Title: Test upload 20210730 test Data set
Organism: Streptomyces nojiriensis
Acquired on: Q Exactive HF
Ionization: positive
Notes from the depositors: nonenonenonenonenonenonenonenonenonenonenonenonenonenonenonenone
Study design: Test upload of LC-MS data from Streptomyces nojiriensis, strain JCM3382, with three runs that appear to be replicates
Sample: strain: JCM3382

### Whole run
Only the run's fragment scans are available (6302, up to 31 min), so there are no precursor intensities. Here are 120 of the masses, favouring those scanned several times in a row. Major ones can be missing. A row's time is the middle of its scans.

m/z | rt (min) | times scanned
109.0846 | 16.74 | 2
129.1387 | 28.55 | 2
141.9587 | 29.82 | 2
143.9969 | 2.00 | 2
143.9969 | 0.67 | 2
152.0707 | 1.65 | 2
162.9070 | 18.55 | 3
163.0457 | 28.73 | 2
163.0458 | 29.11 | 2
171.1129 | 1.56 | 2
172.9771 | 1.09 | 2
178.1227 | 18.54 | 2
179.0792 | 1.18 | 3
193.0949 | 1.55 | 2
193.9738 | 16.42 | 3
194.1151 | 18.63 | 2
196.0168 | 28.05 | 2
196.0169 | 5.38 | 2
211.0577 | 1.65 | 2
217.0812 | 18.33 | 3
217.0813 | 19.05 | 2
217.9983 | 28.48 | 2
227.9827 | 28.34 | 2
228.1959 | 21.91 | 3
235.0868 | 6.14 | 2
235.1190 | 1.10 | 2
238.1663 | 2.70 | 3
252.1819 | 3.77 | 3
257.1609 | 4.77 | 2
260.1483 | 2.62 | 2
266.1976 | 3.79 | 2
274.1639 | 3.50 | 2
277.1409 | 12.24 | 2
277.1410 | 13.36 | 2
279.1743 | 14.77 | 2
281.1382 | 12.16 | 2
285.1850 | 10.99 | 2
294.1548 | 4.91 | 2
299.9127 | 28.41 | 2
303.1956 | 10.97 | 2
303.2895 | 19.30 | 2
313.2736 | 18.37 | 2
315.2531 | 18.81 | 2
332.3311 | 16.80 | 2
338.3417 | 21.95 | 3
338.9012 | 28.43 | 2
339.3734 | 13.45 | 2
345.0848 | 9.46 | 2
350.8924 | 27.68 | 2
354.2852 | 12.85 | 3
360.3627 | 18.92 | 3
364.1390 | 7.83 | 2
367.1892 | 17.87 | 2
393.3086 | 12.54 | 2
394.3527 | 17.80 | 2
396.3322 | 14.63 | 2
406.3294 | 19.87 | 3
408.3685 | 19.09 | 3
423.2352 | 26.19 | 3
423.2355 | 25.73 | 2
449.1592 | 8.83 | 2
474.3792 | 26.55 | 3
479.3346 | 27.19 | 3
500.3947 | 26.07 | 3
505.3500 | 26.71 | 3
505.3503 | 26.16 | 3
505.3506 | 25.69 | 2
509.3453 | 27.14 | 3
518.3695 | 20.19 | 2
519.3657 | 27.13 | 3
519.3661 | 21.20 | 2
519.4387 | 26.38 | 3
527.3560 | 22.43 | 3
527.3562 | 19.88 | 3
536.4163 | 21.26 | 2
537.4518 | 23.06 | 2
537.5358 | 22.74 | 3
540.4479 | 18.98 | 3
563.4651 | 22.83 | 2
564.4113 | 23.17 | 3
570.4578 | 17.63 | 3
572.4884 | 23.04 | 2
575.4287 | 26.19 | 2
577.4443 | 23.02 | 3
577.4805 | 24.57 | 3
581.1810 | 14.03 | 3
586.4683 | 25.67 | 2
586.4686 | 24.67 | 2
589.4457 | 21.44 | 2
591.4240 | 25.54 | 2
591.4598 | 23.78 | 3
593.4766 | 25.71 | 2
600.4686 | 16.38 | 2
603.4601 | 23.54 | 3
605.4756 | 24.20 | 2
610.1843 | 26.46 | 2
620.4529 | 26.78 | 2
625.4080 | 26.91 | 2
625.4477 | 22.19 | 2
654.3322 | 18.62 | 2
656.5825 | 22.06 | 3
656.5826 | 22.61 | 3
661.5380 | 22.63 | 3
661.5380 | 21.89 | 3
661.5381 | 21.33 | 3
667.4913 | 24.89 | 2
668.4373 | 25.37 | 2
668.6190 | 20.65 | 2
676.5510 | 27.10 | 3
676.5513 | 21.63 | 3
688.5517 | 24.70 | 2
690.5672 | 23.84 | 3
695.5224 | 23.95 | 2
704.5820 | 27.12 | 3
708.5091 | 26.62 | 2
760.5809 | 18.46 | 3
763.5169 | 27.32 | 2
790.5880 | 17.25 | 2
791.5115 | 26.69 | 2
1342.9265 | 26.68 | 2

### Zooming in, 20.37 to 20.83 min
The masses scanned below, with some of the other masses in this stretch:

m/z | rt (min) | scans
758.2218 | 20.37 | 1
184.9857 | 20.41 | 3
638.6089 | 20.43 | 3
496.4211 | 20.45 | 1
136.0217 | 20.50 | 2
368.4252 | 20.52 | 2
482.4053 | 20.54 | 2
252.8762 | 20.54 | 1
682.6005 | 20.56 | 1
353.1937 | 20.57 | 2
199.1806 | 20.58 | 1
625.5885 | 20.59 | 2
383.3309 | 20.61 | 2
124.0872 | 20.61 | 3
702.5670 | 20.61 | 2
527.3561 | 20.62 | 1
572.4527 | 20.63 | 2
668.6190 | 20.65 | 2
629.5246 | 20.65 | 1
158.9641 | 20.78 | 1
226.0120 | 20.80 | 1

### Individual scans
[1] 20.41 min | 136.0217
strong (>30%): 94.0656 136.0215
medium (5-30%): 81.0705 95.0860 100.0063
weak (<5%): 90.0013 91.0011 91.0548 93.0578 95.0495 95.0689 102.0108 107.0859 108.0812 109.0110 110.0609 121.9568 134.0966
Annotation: Ion formula probably C7H6NS+. The call may need more than this one scan.

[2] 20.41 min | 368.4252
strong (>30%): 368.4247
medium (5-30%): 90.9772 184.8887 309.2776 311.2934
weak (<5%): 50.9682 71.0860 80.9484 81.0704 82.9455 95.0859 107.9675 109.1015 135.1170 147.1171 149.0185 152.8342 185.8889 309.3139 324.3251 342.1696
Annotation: Ion formula probably C25H54N+. The call may need more than this one scan.

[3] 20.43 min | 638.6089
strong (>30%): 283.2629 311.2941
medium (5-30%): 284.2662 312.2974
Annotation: Ion formula probably C40H80NO4+.

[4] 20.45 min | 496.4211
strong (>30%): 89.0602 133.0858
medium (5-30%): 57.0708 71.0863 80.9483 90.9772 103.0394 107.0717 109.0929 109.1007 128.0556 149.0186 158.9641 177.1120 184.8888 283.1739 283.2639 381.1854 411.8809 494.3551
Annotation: Ion formula probably C26H58NO7+. The call may need more than this one scan. (p = 0.79).
Candidates for C26H54O7 [M+NH4]+, with the chance of each:
3,6,9,12,15,18-Hexaoxadotriacontan-1-ol, CCCCCCCCCCCCCCOCCOCCOCCOCCOCCOCCO 20%
CCCCCCCCCCCCC(C)OCCOCCOCCOCCOCCOCCO (in silico) 3%
none of these 77%

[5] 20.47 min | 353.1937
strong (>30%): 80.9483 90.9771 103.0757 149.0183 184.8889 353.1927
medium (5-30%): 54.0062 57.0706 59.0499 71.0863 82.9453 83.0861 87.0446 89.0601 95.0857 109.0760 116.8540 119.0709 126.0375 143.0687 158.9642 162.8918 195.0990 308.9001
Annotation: Fragments with one fitting formula: 119.0709 C5H11O3+, 103.0757 C5H11O2+, 89.0601 C4H9O2+, 87.0446 C4H7O2+, 83.0861 C6H11+. No confident formula. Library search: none.

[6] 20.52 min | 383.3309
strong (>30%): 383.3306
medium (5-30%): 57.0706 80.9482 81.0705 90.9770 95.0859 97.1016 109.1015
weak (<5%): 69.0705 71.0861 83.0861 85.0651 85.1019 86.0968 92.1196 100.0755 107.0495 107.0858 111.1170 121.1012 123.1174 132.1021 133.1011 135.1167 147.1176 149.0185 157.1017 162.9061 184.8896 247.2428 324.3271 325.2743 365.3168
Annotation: Fragments with one fitting formula: 109.1015 C8H13+, 97.1016 C7H13+, 95.0859 C7H11+, 83.0861 C6H11+, 81.0705 C6H9+. No confident formula. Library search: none.

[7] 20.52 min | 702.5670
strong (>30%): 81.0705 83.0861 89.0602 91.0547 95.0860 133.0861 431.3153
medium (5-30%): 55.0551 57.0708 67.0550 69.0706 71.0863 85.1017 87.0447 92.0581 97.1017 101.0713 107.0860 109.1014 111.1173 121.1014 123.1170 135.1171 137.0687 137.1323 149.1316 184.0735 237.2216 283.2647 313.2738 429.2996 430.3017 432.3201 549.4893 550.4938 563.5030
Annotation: C43H76NO6+; most likely C43H72O6 as [M+NH4]+. No structure assigned. (p = 0.76)

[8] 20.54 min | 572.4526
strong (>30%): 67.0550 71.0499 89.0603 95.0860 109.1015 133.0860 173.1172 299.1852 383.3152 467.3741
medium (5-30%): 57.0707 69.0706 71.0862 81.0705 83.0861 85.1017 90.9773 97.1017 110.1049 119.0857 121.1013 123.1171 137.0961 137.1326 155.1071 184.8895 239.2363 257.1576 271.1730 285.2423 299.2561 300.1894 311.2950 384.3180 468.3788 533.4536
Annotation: Ion formula probably C32H62NO7+.

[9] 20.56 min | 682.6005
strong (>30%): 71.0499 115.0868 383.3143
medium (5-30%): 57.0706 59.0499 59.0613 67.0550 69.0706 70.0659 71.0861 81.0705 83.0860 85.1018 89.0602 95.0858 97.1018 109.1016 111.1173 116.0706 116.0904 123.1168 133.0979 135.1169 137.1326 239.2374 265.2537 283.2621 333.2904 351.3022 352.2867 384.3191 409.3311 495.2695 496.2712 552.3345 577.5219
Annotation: Fragments with one fitting formula: 115.0868 C5H11N2O+, 95.0858 C7H11+, 83.0860 C6H11+, 81.0705 C6H9+, 71.0861 C5H11+. No confident formula. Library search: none.

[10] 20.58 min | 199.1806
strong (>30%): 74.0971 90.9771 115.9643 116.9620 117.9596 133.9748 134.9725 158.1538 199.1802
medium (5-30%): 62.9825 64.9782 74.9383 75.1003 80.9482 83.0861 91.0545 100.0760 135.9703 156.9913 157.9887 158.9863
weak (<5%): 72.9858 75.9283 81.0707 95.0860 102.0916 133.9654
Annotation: Ion formula probably C11H23N2O+. Much of the strong signal is not assigned to this ion.

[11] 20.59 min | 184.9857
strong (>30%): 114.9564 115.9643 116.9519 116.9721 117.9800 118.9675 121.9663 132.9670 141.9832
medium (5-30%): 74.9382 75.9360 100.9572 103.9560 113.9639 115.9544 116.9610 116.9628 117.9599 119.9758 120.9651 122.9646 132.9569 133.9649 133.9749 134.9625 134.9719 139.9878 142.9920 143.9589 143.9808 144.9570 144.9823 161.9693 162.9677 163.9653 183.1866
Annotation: Reads as inorganic or metal-containing ion. (p = 0.80)

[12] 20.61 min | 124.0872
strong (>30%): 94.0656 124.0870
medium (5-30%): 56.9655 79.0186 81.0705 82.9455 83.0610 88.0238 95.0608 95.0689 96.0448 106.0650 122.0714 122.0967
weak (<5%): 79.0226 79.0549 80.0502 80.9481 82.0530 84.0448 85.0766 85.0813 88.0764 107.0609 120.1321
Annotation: Composition C6H10N3+; not identified further.

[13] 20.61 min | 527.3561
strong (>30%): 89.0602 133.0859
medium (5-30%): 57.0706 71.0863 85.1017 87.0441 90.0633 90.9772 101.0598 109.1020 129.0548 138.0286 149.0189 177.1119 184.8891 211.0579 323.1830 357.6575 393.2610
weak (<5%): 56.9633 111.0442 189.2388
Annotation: Fragments with one fitting formula: 133.0859 C6H13O3+, 129.0548 C6H9O3+, 89.0602 C4H9O2+, 87.0441 C4H7O2+, 85.1017 C6H13+. Formula candidates: C27H52NaO8+, score 0.25. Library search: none.

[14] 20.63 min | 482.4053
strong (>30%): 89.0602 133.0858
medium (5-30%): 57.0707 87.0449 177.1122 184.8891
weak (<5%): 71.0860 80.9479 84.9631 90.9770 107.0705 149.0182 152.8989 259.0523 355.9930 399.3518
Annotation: C25H56NO7+; most likely C25H52O7 as [M+NH4]+. No structure assigned. (p = 0.85).
Candidates for C25H52O7 [M+NH4]+, with the chance of each:
CCCCCCCCCCCCCOCCOCCOCCOCCOCCOCCO 14%
CCCCCCCCCCCC(C)OCCOCCOCCOCCOCCOCCO (in silico) 8%
none of these 78%

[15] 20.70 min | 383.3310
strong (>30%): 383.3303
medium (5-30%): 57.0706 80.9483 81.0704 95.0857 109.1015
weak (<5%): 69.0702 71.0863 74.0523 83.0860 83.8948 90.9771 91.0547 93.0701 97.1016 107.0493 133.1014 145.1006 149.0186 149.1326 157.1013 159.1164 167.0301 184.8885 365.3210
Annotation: Composition C27H43O+; not identified further. (p = 0.93).
Candidates for C27H42O [M+H]+, with the chance of each:
3,5-cholestadien-7-one, CC(C)CCCC(C)C1CCC2C3C(=O)C=C4C=CCCC4(C)C3CCC12C 23%
CC(C)CCCC(C)C1CCC2C3=CC=C4CC(=O)CCC4(C)C3CCC21C 10%
CC(C)CCCC(C)C1CCC2C3=CC(=O)C45CC4CCC5(C)C3CCC21C 10%
CC(C)CCCC(C)C1CCC2C3C(C=O)=C4C=CCCC4(C)C3CCC12C 8%
none of these 49%

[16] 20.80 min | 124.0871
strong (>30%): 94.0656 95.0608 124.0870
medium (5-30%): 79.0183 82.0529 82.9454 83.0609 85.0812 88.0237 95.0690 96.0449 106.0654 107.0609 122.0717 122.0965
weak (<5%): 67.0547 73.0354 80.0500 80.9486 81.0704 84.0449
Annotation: Composition C6H10N3+; not identified further.

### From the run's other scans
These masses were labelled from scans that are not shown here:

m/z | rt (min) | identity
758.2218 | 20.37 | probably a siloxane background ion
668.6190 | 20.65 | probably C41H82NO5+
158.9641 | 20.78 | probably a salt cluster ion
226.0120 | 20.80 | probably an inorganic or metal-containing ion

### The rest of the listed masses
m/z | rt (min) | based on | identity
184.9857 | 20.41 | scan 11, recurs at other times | probably an inorganic or metal-containing ion (perhaps background, or a peak's tail)
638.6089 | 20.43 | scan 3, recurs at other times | tentatively C40H80NO4+ (perhaps background, or a peak's tail)
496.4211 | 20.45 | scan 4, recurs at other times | tentatively C26H58NO7+ (perhaps background, or a peak's tail)
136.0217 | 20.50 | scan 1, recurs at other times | tentatively C7H6NS+ (perhaps background, or a peak's tail)
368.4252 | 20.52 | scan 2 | tentatively C25H54N+
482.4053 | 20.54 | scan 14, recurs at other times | probably C25H52O7 [M+NH4]+ (perhaps background, or a peak's tail)
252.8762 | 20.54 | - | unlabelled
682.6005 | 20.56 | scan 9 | unlabelled
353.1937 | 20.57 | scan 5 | unlabelled
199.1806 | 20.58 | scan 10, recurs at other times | tentatively C11H23N2O+ (the spectrum may be mixed) (perhaps background, or a peak's tail)
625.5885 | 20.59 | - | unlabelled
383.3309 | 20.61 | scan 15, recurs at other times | C27H43O+ (perhaps background, or a peak's tail)
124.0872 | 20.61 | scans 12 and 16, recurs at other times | probably C6H10N3+ (perhaps background, or a peak's tail)
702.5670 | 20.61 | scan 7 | probably C43H72O6 [M+NH4]+
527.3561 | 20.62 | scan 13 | unlabelled
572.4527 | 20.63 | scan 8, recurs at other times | tentatively C32H62NO7+ (perhaps background, or a peak's tail)
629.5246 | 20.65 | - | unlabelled